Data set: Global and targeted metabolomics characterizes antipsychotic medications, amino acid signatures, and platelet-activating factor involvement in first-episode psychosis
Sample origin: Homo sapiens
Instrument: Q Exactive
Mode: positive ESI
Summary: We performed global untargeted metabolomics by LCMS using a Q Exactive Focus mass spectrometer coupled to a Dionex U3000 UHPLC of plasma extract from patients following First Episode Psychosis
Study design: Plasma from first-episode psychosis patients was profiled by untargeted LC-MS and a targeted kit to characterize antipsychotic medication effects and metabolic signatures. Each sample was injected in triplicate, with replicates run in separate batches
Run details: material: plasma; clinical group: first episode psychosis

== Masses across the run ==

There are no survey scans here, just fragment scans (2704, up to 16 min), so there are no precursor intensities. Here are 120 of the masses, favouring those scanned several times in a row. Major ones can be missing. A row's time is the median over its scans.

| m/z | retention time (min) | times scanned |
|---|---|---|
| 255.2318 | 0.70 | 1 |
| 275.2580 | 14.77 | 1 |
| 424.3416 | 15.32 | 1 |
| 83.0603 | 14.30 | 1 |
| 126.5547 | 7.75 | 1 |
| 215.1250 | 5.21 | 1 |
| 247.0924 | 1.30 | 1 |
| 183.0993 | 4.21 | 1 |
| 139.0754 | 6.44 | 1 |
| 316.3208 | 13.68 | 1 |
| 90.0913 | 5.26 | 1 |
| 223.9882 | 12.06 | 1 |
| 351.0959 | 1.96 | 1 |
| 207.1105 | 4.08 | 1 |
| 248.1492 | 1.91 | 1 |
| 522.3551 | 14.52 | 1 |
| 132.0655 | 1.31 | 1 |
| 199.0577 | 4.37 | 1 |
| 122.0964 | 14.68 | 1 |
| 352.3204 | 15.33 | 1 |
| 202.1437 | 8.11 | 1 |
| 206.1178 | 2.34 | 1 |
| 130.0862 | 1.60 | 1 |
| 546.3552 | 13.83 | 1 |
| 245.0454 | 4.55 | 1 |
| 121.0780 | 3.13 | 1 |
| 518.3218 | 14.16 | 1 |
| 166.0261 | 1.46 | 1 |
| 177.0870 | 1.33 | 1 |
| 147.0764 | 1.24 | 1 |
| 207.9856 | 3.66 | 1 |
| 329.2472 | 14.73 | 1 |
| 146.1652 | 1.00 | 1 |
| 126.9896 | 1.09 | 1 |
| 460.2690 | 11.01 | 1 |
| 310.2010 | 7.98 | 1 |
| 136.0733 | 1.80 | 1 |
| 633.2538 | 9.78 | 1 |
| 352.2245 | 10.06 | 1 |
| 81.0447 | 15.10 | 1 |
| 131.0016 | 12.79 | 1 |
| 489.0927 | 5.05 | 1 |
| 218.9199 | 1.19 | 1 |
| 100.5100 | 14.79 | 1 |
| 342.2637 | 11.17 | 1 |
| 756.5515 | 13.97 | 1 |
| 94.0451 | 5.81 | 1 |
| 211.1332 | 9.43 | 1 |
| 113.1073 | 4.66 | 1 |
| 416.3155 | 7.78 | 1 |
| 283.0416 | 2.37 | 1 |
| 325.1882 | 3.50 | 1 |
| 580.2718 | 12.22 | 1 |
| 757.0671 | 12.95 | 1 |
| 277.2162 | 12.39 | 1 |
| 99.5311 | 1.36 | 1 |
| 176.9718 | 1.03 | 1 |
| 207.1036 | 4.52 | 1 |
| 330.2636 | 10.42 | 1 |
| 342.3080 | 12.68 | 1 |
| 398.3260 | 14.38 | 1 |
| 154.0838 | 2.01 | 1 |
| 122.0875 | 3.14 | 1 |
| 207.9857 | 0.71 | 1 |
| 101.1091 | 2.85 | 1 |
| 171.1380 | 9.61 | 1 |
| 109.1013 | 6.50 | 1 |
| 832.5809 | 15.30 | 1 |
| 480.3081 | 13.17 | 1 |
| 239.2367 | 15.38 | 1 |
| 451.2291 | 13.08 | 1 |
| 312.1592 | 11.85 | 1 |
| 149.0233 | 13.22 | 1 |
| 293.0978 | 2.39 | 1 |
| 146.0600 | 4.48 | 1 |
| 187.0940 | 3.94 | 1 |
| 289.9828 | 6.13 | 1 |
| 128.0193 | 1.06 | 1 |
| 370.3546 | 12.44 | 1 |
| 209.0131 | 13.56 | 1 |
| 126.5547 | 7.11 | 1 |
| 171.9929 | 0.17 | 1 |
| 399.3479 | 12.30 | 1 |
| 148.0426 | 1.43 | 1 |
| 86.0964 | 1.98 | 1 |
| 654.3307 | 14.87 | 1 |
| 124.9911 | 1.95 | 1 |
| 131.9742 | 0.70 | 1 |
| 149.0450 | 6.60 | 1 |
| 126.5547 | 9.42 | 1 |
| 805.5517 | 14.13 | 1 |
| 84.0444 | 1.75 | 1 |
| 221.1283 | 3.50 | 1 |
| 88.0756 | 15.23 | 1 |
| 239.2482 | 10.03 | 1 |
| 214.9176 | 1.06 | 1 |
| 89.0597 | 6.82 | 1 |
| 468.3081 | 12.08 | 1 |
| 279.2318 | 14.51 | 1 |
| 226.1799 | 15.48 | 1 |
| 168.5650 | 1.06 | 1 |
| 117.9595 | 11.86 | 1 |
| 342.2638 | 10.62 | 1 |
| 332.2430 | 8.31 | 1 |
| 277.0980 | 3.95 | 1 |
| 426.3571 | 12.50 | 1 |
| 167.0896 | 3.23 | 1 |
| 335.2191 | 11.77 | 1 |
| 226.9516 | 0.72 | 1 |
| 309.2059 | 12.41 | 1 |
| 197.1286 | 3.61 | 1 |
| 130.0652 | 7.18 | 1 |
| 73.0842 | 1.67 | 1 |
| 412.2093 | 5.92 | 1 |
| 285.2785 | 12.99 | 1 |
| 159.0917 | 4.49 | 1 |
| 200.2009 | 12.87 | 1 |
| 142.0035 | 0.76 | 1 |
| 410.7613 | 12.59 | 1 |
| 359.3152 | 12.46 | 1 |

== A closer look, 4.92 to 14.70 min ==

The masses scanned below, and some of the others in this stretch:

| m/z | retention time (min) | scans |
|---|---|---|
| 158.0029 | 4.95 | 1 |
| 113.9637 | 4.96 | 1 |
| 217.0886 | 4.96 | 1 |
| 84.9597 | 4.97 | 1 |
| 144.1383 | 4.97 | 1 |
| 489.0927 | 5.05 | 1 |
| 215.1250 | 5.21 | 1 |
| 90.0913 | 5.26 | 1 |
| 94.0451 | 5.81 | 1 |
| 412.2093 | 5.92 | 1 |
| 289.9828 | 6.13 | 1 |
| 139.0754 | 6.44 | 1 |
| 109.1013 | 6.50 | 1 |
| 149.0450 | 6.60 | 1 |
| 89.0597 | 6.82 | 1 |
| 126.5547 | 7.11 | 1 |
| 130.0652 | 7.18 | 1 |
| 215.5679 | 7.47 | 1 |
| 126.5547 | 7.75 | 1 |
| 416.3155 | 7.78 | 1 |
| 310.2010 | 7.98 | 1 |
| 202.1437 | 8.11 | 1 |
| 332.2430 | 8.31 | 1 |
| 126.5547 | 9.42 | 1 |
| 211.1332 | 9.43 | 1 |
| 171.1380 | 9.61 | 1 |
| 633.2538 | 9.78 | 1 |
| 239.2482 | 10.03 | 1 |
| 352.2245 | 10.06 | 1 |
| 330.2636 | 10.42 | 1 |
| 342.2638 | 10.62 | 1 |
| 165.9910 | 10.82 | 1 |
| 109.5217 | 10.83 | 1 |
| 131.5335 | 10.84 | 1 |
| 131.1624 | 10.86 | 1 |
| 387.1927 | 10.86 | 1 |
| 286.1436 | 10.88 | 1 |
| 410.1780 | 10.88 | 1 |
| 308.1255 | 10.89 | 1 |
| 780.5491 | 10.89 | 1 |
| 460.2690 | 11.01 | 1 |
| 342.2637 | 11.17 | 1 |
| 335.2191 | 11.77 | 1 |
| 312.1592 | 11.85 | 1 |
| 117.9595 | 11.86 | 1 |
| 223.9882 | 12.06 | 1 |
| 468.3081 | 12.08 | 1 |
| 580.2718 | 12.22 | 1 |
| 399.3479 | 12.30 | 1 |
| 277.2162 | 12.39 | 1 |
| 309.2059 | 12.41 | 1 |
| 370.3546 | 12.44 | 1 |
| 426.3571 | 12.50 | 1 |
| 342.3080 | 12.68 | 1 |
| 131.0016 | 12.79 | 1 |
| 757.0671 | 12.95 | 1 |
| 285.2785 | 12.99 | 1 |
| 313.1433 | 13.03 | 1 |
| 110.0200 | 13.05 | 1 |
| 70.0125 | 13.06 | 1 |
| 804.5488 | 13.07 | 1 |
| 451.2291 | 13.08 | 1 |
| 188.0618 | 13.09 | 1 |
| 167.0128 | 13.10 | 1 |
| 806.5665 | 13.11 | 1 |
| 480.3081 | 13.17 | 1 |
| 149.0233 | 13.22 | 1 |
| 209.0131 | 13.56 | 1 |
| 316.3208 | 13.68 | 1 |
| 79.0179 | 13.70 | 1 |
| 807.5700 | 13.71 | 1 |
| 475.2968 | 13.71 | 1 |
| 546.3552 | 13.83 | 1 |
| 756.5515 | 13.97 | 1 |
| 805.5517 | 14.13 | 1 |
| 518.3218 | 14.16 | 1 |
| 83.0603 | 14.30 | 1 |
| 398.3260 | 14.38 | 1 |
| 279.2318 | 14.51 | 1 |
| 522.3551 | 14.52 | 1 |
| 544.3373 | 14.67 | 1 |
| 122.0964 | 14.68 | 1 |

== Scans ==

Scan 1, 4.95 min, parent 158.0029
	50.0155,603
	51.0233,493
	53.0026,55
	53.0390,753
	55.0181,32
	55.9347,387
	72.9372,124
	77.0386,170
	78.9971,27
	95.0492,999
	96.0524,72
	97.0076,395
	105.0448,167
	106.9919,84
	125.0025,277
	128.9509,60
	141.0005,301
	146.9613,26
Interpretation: Unassigned.

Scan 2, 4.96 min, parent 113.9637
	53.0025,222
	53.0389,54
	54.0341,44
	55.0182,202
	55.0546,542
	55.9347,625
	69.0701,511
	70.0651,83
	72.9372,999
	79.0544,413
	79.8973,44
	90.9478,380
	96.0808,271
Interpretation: Reads as iron adduct ion (FeC2H4NO+).

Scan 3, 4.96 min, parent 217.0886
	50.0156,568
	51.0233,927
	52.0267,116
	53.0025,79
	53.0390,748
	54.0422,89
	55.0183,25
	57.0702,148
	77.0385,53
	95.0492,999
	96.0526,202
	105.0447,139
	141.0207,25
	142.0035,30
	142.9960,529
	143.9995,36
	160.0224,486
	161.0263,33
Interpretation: Fragments with one fitting formula: 57.0702 C4H9+, 53.0390 C4H5+, 51.0233 C4H3+. Tentative formulas, best first: C10H17O3S+ 0.24.

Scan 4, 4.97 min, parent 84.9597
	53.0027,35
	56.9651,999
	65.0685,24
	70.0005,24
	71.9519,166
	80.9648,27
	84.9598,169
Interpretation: Likely inorganic or metal-containing ion.

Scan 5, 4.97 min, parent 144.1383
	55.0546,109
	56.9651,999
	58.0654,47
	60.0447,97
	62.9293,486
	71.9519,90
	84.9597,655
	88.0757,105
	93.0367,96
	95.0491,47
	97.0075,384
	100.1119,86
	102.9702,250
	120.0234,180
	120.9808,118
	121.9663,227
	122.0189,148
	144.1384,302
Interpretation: Ion C8H18NO+, likely [M+H]+ of C8H17NO; structure open. Much of the strong signal is not assigned to this ion.

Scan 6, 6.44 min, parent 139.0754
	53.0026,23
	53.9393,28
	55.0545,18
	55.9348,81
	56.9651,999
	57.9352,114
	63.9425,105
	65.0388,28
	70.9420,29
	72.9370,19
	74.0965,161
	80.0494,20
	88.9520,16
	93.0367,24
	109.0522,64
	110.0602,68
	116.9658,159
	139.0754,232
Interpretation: Fragments with one fitting formula: 110.0602 C6H8NO+, 74.0965 C4H12N+.

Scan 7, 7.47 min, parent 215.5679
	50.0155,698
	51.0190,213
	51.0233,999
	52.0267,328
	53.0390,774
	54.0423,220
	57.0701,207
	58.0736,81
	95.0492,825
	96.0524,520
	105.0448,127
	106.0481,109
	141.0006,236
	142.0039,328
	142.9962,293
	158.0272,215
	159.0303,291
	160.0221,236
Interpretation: Unassigned.

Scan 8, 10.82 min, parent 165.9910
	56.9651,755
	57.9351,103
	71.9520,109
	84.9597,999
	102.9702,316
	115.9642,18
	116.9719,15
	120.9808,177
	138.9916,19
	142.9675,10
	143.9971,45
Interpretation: Likely inorganic or metal-containing ion.

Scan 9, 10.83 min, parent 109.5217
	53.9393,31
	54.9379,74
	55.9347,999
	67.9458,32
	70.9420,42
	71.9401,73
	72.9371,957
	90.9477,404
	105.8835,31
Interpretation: Likely inorganic or metal-containing ion.

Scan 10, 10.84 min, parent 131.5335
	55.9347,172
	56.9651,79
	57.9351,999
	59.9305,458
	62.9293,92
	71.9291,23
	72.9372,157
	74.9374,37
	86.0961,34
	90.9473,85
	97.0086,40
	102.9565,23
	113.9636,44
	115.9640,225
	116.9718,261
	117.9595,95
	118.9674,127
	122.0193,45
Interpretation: Likely inorganic or metal-containing ion.

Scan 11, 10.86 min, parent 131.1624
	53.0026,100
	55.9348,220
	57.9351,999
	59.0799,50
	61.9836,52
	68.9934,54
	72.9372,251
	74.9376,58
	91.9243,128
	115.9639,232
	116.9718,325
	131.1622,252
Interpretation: Likely inorganic or metal-containing ion.

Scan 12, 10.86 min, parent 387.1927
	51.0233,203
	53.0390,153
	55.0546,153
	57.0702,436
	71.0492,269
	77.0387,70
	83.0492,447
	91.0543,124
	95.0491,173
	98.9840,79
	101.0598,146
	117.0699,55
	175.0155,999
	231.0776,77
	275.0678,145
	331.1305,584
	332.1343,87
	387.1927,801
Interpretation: Tentative composition C21H27N2O5+.
Peak assignments:
- 51.0233 C4H3+
- 53.0390 C4H5+
- 55.0546 C4H7+
- 57.0702 C4H9+
- 71.0492 C4H7O+
- 77.0387 C6H5+
- 83.0492 C5H7O+
- 91.0543 C7H7+
- 95.0491 C6H7O+
- 101.0598 C5H9O2+
- 117.0699 C9H9+
- 231.0776 C12H11N2O3+
- 275.0678 C13H11N2O5+
- 331.1305 C17H19N2O5+ loss of C4H8
- 387.1927 C21H27N2O5+ precursor

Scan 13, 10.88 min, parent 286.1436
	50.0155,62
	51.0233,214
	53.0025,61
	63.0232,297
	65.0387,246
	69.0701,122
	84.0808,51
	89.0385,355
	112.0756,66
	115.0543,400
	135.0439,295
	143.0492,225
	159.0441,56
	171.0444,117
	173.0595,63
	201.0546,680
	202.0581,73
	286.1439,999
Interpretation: C17H19NO3, [M+H]+: Piperine or an isomer (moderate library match). O=C(C=CC=Cc1ccc2c(c1)OCO2)N1CCCCC1.
Peak assignments:
- 69.0701 C5H9+
- 84.0808 C5H10N+
- 89.0385 C7H5+
- 112.0756 C6H10NO+
- 115.0543 C9H7+
- 135.0439 C8H7O2+
- 143.0492 C10H7O+
- 159.0441 C10H7O2+
- 171.0444 C11H7O2+
- 173.0595 C11H9O2+
- 201.0546 C12H9O3+ loss of C5H11N
- 286.1439 C17H20NO3+ precursor

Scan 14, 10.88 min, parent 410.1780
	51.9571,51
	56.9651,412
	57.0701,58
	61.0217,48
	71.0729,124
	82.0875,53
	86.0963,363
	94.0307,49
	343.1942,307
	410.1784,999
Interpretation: Fragments with one fitting formula: 86.0963 C5H12N+, 57.0701 C4H9+. Often a marker: 86.0963 (leucine or isoleucine immonium); isomers are possible.

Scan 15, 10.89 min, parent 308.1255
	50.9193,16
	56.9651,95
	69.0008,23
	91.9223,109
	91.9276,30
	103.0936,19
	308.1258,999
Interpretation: Elutes with scan 13, and the two masses fit one molecule, C17H19NO3, as [M+H]+ there and [M+Na]+ here. That would make the ion C17H19NNaO3+.

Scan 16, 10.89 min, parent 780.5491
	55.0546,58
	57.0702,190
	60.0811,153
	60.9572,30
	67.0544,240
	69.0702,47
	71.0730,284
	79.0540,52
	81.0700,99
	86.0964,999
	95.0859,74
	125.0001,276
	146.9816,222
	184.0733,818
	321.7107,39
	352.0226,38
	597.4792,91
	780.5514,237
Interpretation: A weak lead: PC 36:5, C44H78NO8P, [M+H]+.
Peak assignments:
- 55.0546 C4H7+
- 57.0702 C4H9+
- 60.0811 C3H10N+
- 67.0544 C5H7+
- 69.0702 C5H9+
- 79.0540 C6H7+
- 81.0700 C6H9+
- 86.0964 C5H12N+
- 95.0859 C7H11+
- 125.0001 C2H6O4P+
- 184.0733 C5H15NO4P+
- 780.5514 C44H79NO8P+ precursor

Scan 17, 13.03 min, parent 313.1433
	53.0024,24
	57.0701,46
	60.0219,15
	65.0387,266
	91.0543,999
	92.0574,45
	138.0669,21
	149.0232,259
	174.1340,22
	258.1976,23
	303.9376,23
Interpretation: [M+H]+ of C19H20O4; probably Benzyl butyl phthalate, CCCCOC(=O)c1ccccc1C(=O)OCc1ccccc1 or a near isomer. Likely class: Benzene and substituted derivatives.
Peak assignments:
- 57.0701 C4H9+
- 65.0387 C5H5+
- 91.0543 C7H7+
- 149.0232 C8H5O3+

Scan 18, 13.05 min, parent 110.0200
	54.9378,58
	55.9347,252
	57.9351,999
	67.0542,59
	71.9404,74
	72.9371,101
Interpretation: Likely inorganic or metal-containing ion.

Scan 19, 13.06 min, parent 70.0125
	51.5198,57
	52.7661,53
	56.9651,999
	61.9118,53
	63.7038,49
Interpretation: Likely inorganic or metal-containing ion. This scan alone may not settle the call.

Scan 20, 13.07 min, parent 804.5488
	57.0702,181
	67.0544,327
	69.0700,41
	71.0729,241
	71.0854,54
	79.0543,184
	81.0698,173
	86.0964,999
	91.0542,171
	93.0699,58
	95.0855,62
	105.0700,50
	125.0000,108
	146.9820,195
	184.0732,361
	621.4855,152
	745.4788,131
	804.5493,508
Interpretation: Losses from the precursor: C3H9N to 745.4788. Fragments with one fitting formula: 95.0855 C7H11+, 93.0699 C7H9+, 91.0542 C7H7+, 86.0964 C5H12N+, 81.0698 C6H9+, 79.0543 C6H7+, 71.0854 C5H11+, 67.0544 C5H7+, 57.0702 C4H9+. Often a marker: 91.0542 (benzyl or tropylium); isomers are possible. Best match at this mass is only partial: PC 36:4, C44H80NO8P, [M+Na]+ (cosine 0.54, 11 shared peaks).

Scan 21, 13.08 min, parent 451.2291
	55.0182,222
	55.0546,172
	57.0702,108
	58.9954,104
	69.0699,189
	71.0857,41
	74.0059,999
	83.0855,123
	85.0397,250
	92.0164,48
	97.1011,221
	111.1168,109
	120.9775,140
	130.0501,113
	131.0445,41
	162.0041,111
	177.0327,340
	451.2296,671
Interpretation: Fragments with one fitting formula: 130.0501 C5H8NO3+, 111.1168 C8H15+, 97.1011 C7H13+, 85.0397 C3H5N2O+, 83.0855 C6H11+, 69.0699 C5H9+, 57.0702 C4H9+, 55.0546 C4H7+, 55.0182 C3H3O+.

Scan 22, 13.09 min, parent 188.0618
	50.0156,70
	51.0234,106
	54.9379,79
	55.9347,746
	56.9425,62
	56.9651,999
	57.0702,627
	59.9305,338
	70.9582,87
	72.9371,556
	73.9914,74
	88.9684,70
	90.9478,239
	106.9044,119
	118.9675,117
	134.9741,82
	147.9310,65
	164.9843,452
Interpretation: Unknown.

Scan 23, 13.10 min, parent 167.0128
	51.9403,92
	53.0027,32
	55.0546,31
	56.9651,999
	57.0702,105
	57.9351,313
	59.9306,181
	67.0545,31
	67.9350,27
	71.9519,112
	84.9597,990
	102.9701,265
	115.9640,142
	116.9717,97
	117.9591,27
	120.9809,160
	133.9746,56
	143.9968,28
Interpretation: Likely inorganic or metal-containing ion.

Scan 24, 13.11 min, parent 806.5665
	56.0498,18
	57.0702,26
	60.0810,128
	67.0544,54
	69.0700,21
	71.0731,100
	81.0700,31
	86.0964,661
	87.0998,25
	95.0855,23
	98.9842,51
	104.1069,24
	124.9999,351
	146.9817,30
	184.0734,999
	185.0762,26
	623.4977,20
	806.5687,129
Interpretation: Likely the lipid PC 38:6 (C46H80NO8P, [M+H]+).
Peak assignments:
- 60.0810 C3H10N+
- 67.0544 C5H7+
- 86.0964 C5H12N+
- 98.9842 H4O4P+
- 124.9999 C2H6O4P+
- 184.0734 C5H15NO4P+
- 806.5687 C46H81NO8P+ precursor

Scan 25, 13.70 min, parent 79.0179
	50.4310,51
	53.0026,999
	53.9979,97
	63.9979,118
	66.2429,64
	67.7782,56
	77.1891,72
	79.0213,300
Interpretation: Ion C5H3O+, likely [M+H]+ of C5H2O; structure open.
Peak assignments:
- 53.0026 C3HO+ loss of C2H2

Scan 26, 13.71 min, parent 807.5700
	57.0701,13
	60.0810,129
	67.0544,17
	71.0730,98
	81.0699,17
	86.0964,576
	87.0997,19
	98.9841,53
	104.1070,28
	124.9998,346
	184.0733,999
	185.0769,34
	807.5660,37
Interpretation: Likely the lipid PC 38:6 (C46H80NO8P, [M+H]+). What was isolated is the M+1 isotope of that ion.

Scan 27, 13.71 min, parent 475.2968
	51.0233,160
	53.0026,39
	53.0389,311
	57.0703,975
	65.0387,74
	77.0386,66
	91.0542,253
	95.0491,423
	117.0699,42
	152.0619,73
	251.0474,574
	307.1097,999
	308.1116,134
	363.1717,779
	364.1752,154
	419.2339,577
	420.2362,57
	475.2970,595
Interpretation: [M+H]+ of C28H43O4P; best candidate, uncertain: bis(2,4-ditert-butylphenyl) hydrogen phosphate, CC(C)(C)c1ccc(OP(=O)(O)Oc2ccc(C(C)(C)C)cc2C(C)(C)C)c(C(C)(C)C)c1. Likely class: Organic phosphoric acids and derivatives.
Possible structures for C28H43O4P [M+H]+ (probability):
- 0.61 bis(2,4-ditert-butylphenyl) hydrogen phosphate, CC(C)(C)c1ccc(OP(=O)(O)Oc2ccc(C(C)(C)C)cc2C(C)(C)C)c(C(C)(C)C)c1
- 0.05 CC(C)(C)CC(C)(C)c1ccc(OP(=O)(O)Oc2ccc(C(C)(C)CC(C)(C)C)cc2)cc1
- 0.34 none of these
Peak assignments:
- 51.0233 C4H3+
- 53.0389 C4H5+
- 57.0703 C4H9+
- 65.0387 C5H5+
- 77.0386 C6H5+
- 91.0542 C7H7+
- 95.0491 C6H7O+
- 117.0699 C9H9+
- 251.0474 C12H12O4P+
- 307.1097 C16H20O4P+
- 363.1717 C20H28O4P+
- 419.2339 C24H36O4P+ loss of C4H8
- 475.2970 C28H44O4P+ precursor

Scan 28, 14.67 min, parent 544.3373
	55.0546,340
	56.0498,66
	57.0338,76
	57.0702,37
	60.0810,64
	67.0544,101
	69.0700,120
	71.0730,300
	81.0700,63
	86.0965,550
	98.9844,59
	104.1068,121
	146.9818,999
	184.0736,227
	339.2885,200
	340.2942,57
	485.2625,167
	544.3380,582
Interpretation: Likely the lipid LPC 18:1 (C26H52NO7P, [M+Na]+).
Peak assignments:
- 55.0546 C4H7+
- 56.0498 C3H6N+
- 57.0338 C3H5O+
- 60.0810 C3H10N+
- 67.0544 C5H7+
- 69.0700 C5H9+
- 81.0700 C6H9+
- 86.0965 C5H12N+
- 104.1068 C5H14NO+
- 146.9818 C2H5NaO4P+
- 485.2625 C23H43NaO7P+ loss of C3H9N
- 544.3380 C26H52NNaO7P+ precursor

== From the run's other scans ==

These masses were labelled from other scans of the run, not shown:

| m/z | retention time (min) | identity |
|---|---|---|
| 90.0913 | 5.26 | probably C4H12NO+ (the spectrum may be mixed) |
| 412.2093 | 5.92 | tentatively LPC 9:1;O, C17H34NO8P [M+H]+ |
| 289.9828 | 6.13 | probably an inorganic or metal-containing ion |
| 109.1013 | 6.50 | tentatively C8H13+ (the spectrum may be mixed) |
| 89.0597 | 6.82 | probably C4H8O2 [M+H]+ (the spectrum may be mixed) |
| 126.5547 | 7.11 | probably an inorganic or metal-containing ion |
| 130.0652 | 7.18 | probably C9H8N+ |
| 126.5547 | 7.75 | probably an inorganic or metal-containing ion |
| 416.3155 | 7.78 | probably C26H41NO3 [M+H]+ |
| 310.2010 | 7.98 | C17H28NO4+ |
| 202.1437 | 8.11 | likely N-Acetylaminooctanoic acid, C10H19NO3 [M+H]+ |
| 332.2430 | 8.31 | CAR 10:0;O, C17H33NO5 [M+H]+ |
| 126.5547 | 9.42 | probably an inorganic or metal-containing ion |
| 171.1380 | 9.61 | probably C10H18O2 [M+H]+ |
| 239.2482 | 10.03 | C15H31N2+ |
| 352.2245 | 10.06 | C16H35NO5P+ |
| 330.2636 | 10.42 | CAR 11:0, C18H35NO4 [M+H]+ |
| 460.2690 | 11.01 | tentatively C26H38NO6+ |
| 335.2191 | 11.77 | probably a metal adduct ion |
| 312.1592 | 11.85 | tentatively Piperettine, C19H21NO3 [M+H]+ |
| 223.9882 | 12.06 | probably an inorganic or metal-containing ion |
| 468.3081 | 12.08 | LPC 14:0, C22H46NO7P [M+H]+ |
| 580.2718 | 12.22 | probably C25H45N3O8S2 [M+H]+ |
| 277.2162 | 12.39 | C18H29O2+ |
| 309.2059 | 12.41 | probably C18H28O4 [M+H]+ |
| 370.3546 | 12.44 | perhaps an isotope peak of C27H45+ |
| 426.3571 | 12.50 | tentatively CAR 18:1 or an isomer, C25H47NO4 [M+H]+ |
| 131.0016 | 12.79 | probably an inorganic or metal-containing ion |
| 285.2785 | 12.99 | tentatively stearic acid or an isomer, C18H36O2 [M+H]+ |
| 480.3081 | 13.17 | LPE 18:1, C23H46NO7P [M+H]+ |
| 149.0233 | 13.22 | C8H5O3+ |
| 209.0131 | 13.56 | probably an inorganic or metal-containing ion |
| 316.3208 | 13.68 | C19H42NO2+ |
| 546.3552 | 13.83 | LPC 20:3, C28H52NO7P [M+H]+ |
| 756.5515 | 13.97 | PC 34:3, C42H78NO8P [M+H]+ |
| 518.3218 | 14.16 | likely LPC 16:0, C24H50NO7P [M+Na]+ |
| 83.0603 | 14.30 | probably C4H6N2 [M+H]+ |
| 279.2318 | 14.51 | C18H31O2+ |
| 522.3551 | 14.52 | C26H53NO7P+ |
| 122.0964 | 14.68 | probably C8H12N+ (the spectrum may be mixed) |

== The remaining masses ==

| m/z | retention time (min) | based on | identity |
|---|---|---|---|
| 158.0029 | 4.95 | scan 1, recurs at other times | unknown (perhaps background, or a peak's tail) |
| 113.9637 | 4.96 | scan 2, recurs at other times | probably an iron adduct ion (perhaps background, or a peak's tail) |
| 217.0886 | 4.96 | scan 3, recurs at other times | unknown (perhaps background, or a peak's tail) |
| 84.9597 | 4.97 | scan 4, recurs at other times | probably an inorganic or metal-containing ion (perhaps background, or a peak's tail) |
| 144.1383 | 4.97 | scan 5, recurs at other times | probably C8H17NO [M+H]+ (the spectrum may be mixed) (perhaps background, or a peak's tail) |
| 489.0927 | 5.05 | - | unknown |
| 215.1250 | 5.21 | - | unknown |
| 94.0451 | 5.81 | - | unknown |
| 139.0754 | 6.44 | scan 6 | unknown |
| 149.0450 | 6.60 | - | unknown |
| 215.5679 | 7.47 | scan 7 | unknown |
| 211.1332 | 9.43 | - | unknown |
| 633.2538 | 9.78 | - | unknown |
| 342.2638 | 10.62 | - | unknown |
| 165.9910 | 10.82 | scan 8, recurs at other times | probably an inorganic or metal-containing ion (perhaps background, or a peak's tail) |
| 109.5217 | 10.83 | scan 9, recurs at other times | probably an inorganic or metal-containing ion (perhaps background, or a peak's tail) |
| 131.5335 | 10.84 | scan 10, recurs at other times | probably an inorganic or metal-containing ion (perhaps background, or a peak's tail) |
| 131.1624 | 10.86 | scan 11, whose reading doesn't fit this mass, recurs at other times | unknown (perhaps background, or a peak's tail) |
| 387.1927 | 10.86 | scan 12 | tentatively C21H27N2O5+ |
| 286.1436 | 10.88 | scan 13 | tentatively Piperine or an isomer, C17H19NO3 [M+H]+ |
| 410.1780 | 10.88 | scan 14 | unknown |
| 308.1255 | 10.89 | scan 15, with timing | probably [M+Na]+ of the molecule that gives 286.1436 (tentatively Piperine or an isomer) |
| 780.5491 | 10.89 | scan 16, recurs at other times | tentatively PC 36:5, C44H78NO8P [M+H]+ (perhaps background, or a peak's tail) |
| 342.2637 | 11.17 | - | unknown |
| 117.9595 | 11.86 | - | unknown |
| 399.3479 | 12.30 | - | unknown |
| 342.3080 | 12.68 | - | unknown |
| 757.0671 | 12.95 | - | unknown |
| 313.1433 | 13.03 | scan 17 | likely Benzyl butyl phthalate or an isomer, C19H20O4 [M+H]+, usually a lab contaminant |
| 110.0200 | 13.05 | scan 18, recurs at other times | probably an inorganic or metal-containing ion (perhaps background, or a peak's tail) |
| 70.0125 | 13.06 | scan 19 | probably an inorganic or metal-containing ion |
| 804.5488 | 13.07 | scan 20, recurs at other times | unknown (perhaps background, or a peak's tail) |
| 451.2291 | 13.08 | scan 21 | unknown |
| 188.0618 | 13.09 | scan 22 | unknown |
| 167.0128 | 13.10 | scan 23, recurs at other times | probably an inorganic or metal-containing ion (perhaps background, or a peak's tail) |
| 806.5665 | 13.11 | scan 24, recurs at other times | likely PC 38:6, C46H80NO8P [M+H]+ (perhaps background, or a peak's tail) |
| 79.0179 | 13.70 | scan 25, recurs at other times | probably C5H2O [M+H]+ (perhaps background, or a peak's tail) |
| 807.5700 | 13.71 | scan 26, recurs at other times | perhaps an isotope peak of C46H81NO8P+ (perhaps background, or a peak's tail) |
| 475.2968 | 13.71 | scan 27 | tentatively bis(2,4-ditert-butylphenyl) hydrogen phosphate, C28H43O4P [M+H]+, usually a lab contaminant |
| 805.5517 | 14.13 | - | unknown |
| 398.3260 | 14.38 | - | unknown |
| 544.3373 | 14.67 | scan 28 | likely LPC 18:1, C26H52NO7P [M+Na]+ |

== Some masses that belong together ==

- At 10.88 min, 2 masses probably come from one molecule, tentatively Piperine or an isomer (C17H19NO3): 286.1436 [M+H]+ and 308.1255 [M+Na]+.